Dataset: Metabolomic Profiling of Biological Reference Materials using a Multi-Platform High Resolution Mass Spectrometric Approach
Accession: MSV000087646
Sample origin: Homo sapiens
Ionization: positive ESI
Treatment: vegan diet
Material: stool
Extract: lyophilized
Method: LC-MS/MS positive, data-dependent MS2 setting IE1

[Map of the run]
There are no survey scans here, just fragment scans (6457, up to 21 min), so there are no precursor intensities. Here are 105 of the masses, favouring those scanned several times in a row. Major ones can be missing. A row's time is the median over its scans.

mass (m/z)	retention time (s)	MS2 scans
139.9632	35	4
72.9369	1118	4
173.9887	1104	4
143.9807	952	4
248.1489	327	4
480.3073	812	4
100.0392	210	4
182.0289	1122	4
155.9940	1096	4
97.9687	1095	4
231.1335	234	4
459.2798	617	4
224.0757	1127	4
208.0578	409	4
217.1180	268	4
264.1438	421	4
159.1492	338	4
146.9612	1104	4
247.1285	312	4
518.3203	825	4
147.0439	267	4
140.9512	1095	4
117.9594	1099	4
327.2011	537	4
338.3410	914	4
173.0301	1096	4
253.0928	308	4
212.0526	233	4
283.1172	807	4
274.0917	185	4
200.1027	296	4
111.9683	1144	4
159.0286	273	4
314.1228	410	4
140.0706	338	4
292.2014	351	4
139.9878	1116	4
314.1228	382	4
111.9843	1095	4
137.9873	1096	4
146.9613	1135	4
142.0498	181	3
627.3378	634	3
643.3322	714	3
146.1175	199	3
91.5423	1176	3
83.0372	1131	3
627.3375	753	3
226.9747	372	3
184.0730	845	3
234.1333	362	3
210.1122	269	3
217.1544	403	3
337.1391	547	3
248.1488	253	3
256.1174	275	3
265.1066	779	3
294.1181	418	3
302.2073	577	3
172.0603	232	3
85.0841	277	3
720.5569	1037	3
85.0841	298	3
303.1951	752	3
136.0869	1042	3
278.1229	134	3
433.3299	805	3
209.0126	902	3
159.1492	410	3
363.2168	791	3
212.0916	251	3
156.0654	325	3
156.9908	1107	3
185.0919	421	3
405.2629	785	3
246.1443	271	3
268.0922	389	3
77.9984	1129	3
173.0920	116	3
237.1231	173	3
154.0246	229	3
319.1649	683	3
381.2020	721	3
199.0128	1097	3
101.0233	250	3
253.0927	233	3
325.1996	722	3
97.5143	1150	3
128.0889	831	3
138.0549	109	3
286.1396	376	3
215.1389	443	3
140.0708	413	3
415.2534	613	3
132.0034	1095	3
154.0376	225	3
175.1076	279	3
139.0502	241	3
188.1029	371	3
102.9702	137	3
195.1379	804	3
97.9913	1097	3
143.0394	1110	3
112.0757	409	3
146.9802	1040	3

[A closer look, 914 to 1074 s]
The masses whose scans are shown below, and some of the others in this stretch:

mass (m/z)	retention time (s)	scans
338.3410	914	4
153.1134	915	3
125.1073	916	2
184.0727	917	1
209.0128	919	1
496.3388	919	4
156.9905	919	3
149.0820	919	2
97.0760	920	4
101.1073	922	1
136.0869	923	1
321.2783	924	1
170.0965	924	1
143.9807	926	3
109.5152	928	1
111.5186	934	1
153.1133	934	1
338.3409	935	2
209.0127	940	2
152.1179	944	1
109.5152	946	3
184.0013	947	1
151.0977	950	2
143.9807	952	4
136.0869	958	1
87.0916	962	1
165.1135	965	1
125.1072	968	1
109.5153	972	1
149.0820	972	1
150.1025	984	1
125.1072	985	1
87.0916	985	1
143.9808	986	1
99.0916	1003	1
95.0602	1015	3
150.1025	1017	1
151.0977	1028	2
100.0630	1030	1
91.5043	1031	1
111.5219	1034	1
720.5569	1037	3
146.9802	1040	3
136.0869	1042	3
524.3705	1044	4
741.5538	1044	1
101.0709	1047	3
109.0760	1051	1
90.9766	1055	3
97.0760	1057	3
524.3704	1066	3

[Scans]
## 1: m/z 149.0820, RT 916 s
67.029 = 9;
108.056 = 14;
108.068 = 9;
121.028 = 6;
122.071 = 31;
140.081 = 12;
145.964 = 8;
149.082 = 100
Ion formula C7H9N4+; adduct and structure open.
Assigned peaks: 149.082 C7H9N4+ precursor | 122.071 C6H8N3+ | 108.068 C6H8N2+• | 108.056 C5H6N3+ | 67.029 C3H3N2+

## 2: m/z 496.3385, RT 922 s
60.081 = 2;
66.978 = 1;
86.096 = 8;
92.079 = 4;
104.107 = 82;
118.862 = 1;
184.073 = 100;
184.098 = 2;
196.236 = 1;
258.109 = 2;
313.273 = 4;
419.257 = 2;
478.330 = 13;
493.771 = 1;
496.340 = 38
[M+H]+ of LPC 16:0, C24H50NO7P (rule-based lipid annotation).
Assigned peaks: 496.340 C24H51NO7P+ precursor | 478.330 C24H49NO6P+ | 184.073 C5H15NO4P+ | 104.107 C5H14NO+ | 86.096 C5H12N+

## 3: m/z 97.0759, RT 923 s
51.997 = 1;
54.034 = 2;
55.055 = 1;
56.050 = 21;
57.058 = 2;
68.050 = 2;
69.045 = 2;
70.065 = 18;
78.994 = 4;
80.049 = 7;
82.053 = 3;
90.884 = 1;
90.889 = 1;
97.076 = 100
Ion formula C5H9N2+; adduct and structure open.
Assigned peaks: 97.076 C5H9N2+ precursor | 80.049 C5H6N+ | 70.065 C4H8N+ | 69.045 C3H5N2+ | 68.050 C4H6N+ | 56.050 C3H6N+ | 54.034 C3H4N+

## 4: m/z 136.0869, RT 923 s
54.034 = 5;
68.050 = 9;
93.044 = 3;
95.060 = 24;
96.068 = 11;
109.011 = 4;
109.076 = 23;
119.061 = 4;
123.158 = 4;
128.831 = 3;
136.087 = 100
Ion formula C7H10N3+; adduct and structure open.
Assigned peaks: 136.087 C7H10N3+ precursor | 119.061 C7H7N2+ | 109.076 C6H9N2+ | 95.060 C5H7N2+ | 93.044 C5H5N2+ | 68.050 C4H6N+ | 54.034 C3H4N+

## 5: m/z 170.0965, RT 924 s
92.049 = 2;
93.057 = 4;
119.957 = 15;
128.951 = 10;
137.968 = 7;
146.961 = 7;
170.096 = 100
Ion formula C12H12N+; adduct and structure open.

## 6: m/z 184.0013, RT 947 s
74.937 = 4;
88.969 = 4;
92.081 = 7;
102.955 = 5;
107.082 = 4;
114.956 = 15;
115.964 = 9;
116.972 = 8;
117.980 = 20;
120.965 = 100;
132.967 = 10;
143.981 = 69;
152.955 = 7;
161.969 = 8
Reads as inorganic or metal-containing ion.

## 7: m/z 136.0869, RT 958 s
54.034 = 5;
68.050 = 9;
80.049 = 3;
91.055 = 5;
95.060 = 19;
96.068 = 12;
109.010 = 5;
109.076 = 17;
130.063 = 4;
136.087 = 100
Ion formula C7H10N3+; adduct and structure open.
Assigned peaks: 136.087 C7H10N3+ precursor | 109.076 C6H9N2+ | 95.060 C5H7N2+ | 80.049 C5H6N+ | 68.050 C4H6N+ | 54.034 C3H4N+

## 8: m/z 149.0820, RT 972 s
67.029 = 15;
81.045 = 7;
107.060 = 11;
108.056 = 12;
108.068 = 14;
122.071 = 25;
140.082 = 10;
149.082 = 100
Ion formula C7H9N4+; adduct and structure open.
Assigned peaks: 149.082 C7H9N4+ precursor | 122.071 C6H8N3+ | 108.068 C6H8N2+• | 108.056 C5H6N3+ | 107.060 C6H7N2+ | 81.045 C4H5N2+ | 67.029 C3H3N2+

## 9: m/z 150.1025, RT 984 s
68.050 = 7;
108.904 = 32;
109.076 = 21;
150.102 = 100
Best ion formula, uncertain: C8H12N3+.

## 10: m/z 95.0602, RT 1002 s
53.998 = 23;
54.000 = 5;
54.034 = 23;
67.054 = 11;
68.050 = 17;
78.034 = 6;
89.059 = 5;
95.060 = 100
Ion formula C5H7N2+; adduct and structure open.
Assigned peaks: 95.060 C5H7N2+ precursor | 78.034 C5H4N+ | 68.050 C4H6N+ | 54.034 C3H4N+

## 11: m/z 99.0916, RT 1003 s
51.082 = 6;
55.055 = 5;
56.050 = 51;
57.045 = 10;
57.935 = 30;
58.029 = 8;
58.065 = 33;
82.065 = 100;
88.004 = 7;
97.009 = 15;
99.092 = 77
Ion formula C5H11N2+; adduct and structure open.
Assigned peaks: 99.092 C5H11N2+ precursor | 82.065 C5H8N+ | 58.065 C3H8N+ | 57.045 C2H5N2+ | 56.050 C3H6N+ | 55.055 C4H7+

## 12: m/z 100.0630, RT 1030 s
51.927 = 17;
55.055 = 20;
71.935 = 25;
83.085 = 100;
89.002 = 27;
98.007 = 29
Fragments with one fitting formula: 55.055 C4H7+.

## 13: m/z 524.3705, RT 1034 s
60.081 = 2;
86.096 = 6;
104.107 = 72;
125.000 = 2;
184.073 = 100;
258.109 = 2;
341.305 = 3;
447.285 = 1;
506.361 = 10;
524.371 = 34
lysophosphatidylcholine; LPC 18:0; C26H54NO7P; [M+H]+.
Assigned peaks: 524.371 C26H55NO7P+ precursor | 506.361 C26H53NO6P+ | 184.073 C5H15NO4P+ | 104.107 C5H14NO+ | 86.096 C5H12N+

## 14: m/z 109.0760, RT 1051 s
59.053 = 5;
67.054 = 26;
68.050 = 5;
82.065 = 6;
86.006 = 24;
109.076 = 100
Likely formula C6H8N2 ([M+H]+, ion C6H9N2+).
Assigned peaks: 109.076 C6H9N2+ precursor | 82.065 C5H8N+ | 68.050 C4H6N+ | 67.054 C5H7+
Candidates for C6H8N2 [M+H]+, with the chance of each: 2,6-dimethylpyrazine, Cc1cncc(C)n1: 0.24 | 1,4-dihydrodiazocine, C1=CCC=NNC=C1: 0.16 | 1,5-dihydropyrazolo[1,2-a]pyrazole, C1=CN2CC=CN2C1: 0.05 | not listed: 0.55

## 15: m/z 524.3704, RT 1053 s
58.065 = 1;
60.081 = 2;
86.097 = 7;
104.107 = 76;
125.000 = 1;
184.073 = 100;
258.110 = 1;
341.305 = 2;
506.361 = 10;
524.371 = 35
[M+H]+ of LPC 18:0, C26H54NO7P (rule-based lipid annotation).
Assigned peaks: 524.371 C26H55NO7P+ precursor | 506.361 C26H53NO6P+ | 184.073 C5H15NO4P+ | 104.107 C5H14NO+ | 86.097 C5H12N+

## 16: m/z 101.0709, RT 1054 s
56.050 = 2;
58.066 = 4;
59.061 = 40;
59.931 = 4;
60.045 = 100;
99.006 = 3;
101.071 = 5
Ion formula C4H9N2O+; adduct and structure open.
Assigned peaks: 101.071 C4H9N2O+ precursor | 60.045 C2H6NO+ | 59.061 C2H7N2+ | 58.066 C3H8N+

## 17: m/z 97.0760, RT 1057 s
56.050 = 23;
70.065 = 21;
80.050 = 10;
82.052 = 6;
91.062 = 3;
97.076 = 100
Ion formula C5H9N2+; adduct and structure open.
Assigned peaks: 97.076 C5H9N2+ precursor | 80.050 C5H6N+ | 70.065 C4H8N+ | 56.050 C3H6N+

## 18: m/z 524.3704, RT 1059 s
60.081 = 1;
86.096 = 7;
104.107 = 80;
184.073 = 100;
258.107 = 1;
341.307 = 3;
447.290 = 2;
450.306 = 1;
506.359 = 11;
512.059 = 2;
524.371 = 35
Fragments are those of a lysophosphatidylcholine. Mass fits LPC 18:0, C26H54NO7P, as [M+H]+.
Assigned peaks: 524.371 C26H55NO7P+ precursor | 506.359 C26H53NO6P+ | 184.073 C5H15NO4P+ | 104.107 C5H14NO+ | 86.096 C5H12N+

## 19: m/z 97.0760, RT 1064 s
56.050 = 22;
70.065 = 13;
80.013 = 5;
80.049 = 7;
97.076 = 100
Ion formula C5H9N2+; adduct and structure open.
Assigned peaks: 97.076 C5H9N2+ precursor | 80.049 C5H6N+ | 70.065 C4H8N+ | 56.050 C3H6N+

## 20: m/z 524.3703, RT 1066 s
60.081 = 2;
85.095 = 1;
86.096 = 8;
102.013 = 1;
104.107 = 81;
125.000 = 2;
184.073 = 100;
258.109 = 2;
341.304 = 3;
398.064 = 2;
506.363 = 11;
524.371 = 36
lysophosphatidylcholine; LPC 18:0; C26H54NO7P; [M+H]+.
Assigned peaks: 524.371 C26H55NO7P+ precursor | 184.073 C5H15NO4P+ | 104.107 C5H14NO+ | 86.096 C5H12N+

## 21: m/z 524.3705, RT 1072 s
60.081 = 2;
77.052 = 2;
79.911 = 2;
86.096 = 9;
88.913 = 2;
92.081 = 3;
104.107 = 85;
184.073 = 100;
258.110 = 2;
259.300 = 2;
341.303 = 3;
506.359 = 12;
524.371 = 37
Fragments are those of a lysophosphatidylcholine. Mass fits LPC 18:0, C26H54NO7P, as [M+H]+.
Assigned peaks: 524.371 C26H55NO7P+ precursor | 506.359 C26H53NO6P+ | 184.073 C5H15NO4P+ | 104.107 C5H14NO+ | 86.096 C5H12N+

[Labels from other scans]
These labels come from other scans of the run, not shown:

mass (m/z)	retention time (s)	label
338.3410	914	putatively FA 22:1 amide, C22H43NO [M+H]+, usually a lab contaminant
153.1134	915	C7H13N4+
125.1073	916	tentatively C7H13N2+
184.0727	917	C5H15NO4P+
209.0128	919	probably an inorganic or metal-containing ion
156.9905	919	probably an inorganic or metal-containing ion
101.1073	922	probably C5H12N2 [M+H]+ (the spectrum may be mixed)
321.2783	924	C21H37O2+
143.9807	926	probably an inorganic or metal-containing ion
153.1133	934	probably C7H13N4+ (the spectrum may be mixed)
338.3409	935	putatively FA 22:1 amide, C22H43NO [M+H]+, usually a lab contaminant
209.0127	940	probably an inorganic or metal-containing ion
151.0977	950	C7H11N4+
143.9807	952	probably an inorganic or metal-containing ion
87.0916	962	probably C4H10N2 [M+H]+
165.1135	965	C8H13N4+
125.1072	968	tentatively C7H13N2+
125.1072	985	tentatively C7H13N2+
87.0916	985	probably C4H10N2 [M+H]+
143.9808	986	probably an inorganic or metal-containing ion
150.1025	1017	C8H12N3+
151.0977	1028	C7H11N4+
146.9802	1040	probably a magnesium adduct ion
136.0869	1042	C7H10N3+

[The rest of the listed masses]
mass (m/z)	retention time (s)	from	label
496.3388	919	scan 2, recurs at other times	LPC 16:0, C24H50NO7P [M+H]+ (perhaps background, or a peak's tail)
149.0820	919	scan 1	C7H9N4+
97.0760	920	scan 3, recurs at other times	C5H9N2+ (perhaps background, or a peak's tail)
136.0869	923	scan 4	C7H10N3+
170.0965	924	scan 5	probably C12H12N+
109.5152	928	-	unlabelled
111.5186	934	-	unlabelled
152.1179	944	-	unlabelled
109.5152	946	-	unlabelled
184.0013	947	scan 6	probably an inorganic or metal-containing ion
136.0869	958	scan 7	C7H10N3+
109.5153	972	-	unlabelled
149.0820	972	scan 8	C7H9N4+
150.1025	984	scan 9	tentatively C8H12N3+
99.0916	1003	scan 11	C5H11N2+
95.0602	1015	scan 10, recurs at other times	C5H7N2+ (perhaps background, or a peak's tail)
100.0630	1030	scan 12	unlabelled
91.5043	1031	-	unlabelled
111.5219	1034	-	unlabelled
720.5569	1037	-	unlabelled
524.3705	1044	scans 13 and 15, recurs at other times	LPC 18:0, C26H54NO7P [M+H]+ (perhaps background, or a peak's tail)
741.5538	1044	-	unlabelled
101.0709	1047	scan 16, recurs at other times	C4H9N2O+ (perhaps background, or a peak's tail)
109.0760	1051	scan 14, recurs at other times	probably C6H8N2 [M+H]+ (perhaps background, or a peak's tail)
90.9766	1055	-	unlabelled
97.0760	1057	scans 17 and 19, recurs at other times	C5H9N2+ (perhaps background, or a peak's tail)
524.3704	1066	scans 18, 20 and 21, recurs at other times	LPC 18:0, C26H54NO7P [M+H]+ (perhaps background, or a peak's tail)